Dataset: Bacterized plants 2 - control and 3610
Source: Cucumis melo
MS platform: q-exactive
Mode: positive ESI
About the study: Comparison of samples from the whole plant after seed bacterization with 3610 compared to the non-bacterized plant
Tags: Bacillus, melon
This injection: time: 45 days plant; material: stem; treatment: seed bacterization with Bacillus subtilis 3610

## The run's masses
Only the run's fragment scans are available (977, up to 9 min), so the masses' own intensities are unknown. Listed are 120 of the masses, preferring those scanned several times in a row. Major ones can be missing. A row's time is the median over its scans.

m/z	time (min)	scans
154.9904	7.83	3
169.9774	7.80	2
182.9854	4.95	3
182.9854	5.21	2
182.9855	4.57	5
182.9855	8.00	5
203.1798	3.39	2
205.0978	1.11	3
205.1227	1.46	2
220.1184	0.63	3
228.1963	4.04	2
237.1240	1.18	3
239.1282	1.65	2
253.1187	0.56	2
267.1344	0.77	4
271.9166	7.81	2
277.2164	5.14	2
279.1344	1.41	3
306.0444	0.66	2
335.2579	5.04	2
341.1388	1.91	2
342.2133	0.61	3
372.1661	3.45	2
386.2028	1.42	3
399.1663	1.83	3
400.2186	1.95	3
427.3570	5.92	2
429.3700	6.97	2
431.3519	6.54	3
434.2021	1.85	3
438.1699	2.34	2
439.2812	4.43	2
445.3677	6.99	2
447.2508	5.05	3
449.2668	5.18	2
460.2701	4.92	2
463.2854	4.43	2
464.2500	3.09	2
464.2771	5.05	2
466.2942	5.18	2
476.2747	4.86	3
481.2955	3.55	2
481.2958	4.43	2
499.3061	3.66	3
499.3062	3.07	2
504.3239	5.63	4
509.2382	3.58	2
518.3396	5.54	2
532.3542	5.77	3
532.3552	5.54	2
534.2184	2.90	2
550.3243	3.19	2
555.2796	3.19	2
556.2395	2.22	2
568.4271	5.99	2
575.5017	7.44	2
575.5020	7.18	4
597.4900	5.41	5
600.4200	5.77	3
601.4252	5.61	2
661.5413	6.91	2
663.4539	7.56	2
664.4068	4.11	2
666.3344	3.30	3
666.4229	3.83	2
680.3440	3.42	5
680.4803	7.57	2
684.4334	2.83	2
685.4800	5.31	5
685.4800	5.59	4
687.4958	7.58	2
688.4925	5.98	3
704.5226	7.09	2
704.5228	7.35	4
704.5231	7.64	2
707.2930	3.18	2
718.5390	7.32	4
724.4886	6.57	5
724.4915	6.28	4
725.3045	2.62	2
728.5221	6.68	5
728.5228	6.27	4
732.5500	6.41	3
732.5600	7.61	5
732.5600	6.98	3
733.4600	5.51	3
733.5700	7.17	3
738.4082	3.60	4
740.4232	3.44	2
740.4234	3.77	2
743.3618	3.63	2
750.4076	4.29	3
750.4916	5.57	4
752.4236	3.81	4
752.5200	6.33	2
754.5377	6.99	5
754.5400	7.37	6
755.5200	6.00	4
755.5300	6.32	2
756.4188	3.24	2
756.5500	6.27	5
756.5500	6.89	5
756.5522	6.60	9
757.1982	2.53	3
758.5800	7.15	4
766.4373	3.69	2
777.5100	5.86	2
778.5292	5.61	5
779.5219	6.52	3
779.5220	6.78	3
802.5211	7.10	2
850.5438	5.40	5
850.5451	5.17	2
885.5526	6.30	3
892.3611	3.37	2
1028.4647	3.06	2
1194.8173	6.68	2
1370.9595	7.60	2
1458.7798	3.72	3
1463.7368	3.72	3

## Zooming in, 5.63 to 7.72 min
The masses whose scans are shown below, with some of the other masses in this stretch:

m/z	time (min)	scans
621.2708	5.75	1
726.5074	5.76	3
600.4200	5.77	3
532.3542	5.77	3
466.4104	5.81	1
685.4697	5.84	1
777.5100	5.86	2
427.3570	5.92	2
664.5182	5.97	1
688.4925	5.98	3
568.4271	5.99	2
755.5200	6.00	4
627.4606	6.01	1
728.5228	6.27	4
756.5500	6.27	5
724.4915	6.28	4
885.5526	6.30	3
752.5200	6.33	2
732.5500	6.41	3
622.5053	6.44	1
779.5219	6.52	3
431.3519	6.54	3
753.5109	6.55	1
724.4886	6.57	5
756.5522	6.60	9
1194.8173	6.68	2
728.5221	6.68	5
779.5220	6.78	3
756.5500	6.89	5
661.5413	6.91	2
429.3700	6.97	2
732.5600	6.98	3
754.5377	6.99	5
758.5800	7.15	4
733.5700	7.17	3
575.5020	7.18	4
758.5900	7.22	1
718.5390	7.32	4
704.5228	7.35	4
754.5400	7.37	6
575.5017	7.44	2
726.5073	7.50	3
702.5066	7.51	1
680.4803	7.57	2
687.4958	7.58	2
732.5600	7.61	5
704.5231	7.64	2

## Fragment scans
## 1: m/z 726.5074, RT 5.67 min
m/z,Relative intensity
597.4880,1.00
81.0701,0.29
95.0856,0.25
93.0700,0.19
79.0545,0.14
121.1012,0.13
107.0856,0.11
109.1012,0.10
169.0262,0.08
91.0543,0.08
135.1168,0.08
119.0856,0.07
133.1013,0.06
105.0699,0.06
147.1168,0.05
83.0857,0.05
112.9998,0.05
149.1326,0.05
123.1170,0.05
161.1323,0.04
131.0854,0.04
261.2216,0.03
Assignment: Tentatively CCC=CCC=CCC=CCCCCCCCC(=O)OC(COC(=O)CCCCCCCC=CCC=CCCCCC)COP(=O)(O)OC or a related isomer (C40H69O8P, [M+NH4]+). Likely class: Glycerophospholipids.

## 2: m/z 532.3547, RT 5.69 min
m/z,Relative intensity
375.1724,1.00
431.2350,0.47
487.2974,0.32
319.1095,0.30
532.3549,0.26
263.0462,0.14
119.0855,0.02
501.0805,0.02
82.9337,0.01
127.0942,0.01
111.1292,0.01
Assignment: Neutral losses: C2H7N to 487.2974. Formula candidates: C33H46N3O3+, score 0.27.

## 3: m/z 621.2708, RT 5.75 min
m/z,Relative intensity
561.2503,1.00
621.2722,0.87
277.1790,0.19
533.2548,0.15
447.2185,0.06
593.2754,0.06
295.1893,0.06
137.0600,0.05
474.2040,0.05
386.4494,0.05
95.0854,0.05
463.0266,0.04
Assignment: Neutral losses: C2H4O2 to 561.2503. Ion formula probably C36H37N4O6+.

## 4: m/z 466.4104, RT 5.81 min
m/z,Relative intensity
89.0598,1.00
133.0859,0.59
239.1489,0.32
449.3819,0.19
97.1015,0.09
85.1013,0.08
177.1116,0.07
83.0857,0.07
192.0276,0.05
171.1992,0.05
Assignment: Assigned product ions: 449.3819 C25H53O6+, 239.1489 C10H23O6+, 97.1015 C7H13+, 85.1013 C6H13+. Tentatively CCCCCCCCCCCCCCCOCCOCCOCCOCCOCCO or a related isomer (C25H52O6, [M+NH4]+).

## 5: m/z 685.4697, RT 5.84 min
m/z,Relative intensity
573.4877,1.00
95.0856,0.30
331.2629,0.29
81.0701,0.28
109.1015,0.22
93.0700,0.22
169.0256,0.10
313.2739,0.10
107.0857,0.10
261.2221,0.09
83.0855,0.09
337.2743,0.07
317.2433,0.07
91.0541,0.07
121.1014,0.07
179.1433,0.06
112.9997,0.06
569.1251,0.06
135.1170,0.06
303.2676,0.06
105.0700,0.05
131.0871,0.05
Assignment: Low-mass fragments fit 109.1015 C8H13+, 107.0857 C8H11+, 95.0856 C7H11+, 93.0700 C7H9+, 81.0701 C6H9+.

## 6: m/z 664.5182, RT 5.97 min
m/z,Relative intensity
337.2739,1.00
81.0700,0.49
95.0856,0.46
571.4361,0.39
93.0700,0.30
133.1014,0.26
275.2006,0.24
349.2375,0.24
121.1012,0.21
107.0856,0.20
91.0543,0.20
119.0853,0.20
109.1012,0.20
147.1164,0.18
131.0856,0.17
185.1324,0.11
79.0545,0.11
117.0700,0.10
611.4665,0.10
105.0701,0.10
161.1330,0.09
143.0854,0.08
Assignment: Low-mass fragments fit 133.1014 C10H13+, 107.0856 C8H11+, 95.0856 C7H11+, 93.0700 C7H9+, 81.0700 C6H9+. Formula candidates: C39H70NO7+, score 0.19. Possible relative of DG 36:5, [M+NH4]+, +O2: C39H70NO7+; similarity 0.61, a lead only.

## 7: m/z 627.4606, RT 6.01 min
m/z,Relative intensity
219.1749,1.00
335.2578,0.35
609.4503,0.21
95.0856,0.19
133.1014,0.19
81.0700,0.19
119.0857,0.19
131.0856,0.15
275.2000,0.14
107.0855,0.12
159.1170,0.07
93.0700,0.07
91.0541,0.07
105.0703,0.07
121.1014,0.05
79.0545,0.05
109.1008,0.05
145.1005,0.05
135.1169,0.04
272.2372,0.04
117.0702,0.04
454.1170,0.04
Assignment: Neutral losses: H2O to 609.4503. Fragment formulas: 609.4503 C39H61O5+, 335.2578 C21H35O3+, 219.1749 C15H23O+, 95.0856 C7H11+. Ion formula probably C39H63O6+.

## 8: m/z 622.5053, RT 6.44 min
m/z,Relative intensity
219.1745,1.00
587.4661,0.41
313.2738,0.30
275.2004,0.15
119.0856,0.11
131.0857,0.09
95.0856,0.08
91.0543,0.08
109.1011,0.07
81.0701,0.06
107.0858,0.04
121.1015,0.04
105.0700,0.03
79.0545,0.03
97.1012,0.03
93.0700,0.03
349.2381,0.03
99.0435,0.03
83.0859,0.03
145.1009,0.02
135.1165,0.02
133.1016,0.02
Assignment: Neutral losses: H2O + NH3 to 587.4661. Fragments: 587.4661 C37H63O5+, 313.2738 C19H37O3+, 219.1745 C15H23O+. Ion formula probably C37H68NO6+.

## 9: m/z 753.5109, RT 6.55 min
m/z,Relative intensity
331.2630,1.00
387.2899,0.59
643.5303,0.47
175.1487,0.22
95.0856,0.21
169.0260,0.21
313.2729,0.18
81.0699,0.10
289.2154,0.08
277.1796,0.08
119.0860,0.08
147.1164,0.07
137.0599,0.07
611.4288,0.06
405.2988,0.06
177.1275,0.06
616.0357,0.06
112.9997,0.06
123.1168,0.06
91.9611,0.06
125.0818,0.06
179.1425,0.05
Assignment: Low-mass fragments fit 147.1164 C11H15+, 123.1168 C9H15+, 119.0860 C9H11+, 95.0856 C7H11+, 81.0699 C6H9+. Formula candidates: C40H74NaO11+, score 0.09.

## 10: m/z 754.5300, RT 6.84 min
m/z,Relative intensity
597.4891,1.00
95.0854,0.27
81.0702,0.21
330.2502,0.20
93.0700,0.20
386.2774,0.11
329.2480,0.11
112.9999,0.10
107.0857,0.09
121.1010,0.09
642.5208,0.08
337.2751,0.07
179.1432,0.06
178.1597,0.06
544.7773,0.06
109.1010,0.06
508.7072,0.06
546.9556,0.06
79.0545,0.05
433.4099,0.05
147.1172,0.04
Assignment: Ion formula probably C42H75NO8P+. The selected precursor is its M+2 isotope peak.

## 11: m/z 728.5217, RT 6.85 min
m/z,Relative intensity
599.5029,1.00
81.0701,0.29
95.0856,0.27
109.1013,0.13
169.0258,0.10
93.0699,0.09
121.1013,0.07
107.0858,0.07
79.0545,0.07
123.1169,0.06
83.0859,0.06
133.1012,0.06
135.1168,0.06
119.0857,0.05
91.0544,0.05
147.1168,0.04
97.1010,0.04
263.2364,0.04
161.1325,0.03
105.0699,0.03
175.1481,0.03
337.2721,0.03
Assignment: Assigned product ions: 599.5029 C39H67O4+, 169.0258 C4H10O5P+, 109.1013 C8H13+, 95.0856 C7H11+, 93.0699 C7H9+, 81.0701 C6H9+. [M+NH4]+ of C40H71O8P; probably CCCCCC=CCC=CCCCCCCCC(=O)OCC(COP(=O)(O)OC)OC(=O)CCCCCCCC=CCC=CCCCCC or a near isomer.

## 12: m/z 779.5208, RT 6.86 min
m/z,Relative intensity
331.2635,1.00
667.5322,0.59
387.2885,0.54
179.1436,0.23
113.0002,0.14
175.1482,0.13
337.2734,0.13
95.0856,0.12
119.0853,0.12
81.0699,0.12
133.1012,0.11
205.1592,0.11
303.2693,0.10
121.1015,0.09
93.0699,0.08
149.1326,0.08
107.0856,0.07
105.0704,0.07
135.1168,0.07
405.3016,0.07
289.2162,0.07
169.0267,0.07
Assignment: Low-mass fragments fit 133.1012 C10H13+, 119.0853 C9H11+, 95.0856 C7H11+, 93.0699 C7H9+, 81.0699 C6H9+.

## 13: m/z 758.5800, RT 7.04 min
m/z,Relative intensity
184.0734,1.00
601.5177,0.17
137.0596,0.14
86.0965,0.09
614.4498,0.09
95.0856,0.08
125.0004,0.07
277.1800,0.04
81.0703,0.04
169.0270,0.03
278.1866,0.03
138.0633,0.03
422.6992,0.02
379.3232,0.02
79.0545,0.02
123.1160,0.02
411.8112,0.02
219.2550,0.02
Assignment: Low-mass fragments fit 95.0856 C7H11+, 86.0965 C5H12N+.

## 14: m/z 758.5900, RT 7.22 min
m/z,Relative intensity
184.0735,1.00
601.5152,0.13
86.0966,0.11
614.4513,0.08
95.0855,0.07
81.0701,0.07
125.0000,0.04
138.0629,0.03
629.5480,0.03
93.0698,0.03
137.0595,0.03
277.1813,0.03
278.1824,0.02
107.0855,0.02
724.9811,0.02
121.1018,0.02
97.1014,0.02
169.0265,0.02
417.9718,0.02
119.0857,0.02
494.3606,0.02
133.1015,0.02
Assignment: Low-mass fragments fit 95.0855 C7H11+, 86.0966 C5H12N+, 81.0701 C6H9+.

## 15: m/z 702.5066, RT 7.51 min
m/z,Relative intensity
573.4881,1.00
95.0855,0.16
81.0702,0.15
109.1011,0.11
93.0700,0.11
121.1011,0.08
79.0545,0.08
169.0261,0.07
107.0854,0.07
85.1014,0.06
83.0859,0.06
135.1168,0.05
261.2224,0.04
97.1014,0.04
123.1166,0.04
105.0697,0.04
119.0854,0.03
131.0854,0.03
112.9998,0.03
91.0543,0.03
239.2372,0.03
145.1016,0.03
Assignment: Assigned product ions: 573.4881 C37H65O4+, 95.0855 C7H11+, 81.0702 C6H9+. The ion is C38H73NO8P+.

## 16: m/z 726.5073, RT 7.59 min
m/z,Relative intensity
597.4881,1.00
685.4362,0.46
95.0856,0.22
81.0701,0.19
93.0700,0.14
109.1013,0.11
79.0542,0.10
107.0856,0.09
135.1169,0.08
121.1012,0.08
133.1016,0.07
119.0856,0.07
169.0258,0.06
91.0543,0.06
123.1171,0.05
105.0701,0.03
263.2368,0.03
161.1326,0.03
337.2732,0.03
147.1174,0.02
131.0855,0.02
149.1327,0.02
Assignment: The ion is C38H74NNaO8P+. Another ion of the same compound would help confirm this.

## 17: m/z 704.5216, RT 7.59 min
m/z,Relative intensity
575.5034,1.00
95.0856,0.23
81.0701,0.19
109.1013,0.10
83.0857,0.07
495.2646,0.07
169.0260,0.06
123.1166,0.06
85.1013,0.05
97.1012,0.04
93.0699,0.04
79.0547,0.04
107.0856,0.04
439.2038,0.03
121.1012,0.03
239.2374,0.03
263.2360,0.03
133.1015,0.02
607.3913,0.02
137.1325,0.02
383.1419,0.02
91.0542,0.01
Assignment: Assigned ions: 575.5034 C37H67O4+, 95.0856 C7H11+. The ion is C38H75NO8P+.

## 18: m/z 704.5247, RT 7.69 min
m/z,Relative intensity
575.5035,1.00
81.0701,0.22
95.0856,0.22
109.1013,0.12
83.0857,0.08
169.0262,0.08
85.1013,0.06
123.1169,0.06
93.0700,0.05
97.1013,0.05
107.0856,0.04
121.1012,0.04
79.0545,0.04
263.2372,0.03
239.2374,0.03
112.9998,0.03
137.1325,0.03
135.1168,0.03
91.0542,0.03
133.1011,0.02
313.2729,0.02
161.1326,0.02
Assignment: Assigned ions: 575.5035 C37H67O4+, 109.1013 C8H13+, 95.0856 C7H11+, 81.0701 C6H9+. The ion is C38H75NO8P+.

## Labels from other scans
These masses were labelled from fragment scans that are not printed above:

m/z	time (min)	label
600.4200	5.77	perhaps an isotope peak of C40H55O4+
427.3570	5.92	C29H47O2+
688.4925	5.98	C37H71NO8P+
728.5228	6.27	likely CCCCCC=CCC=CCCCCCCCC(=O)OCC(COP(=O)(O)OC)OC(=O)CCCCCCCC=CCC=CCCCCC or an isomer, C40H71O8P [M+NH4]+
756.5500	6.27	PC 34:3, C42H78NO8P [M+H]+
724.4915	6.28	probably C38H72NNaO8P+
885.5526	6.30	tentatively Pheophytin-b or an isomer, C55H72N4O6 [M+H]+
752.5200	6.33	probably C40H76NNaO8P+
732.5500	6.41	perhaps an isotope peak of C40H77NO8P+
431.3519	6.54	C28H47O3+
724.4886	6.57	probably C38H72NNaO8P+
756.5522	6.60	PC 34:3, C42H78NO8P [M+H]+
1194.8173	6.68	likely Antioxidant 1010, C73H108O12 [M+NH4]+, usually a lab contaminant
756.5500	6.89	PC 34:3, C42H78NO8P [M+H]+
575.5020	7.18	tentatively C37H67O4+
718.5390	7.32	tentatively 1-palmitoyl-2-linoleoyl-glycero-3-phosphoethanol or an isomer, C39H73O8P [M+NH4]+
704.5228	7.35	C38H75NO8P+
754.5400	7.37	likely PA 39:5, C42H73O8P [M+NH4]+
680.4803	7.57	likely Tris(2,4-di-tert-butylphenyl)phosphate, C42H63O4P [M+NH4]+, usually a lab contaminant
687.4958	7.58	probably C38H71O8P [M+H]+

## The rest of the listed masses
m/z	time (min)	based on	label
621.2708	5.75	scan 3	tentatively C36H37N4O6+
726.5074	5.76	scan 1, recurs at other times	tentatively CCC=CCC=CCC=CCCCCCCCC(=O)OC(COC(=O)CCCCCCCC=CCC=CCCCCC)COP(=O)(O)OC or an isomer, C40H69O8P [M+NH4]+ (perhaps background, or a peak's tail)
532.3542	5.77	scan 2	unknown
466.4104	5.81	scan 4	tentatively CCCCCCCCCCCCCCCOCCOCCOCCOCCOCCO or an isomer, C25H52O6 [M+NH4]+, usually a lab contaminant
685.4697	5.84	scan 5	unknown
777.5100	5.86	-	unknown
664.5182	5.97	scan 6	unknown
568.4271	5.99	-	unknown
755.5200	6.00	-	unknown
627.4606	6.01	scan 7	tentatively C39H63O6+
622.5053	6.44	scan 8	tentatively C37H68NO6+
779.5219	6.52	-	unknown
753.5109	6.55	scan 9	unknown
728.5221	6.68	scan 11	likely CCCCCC=CCC=CCCCCCCCC(=O)OCC(COP(=O)(O)OC)OC(=O)CCCCCCCC=CCC=CCCCCC or an isomer, C40H71O8P [M+NH4]+
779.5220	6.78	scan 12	unknown
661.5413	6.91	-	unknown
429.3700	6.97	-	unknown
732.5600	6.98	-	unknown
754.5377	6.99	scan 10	perhaps an isotope peak of C42H75NO8P+
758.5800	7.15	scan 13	unknown
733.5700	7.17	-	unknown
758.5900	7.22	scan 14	unknown
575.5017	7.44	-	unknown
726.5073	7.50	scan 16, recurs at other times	probably C38H74NNaO8P+ (perhaps background, or a peak's tail)
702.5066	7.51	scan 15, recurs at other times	C38H73NO8P+ (perhaps background, or a peak's tail)
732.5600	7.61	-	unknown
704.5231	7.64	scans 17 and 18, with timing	probably [M+NH4]+ of the molecule that gives 687.4958 (C38H71O8P)

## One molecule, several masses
- At 7.58 min, 2 masses probably come from one molecule, C38H71O8P: 687.4958 [M+H]+ and 704.5231 [M+NH4]+.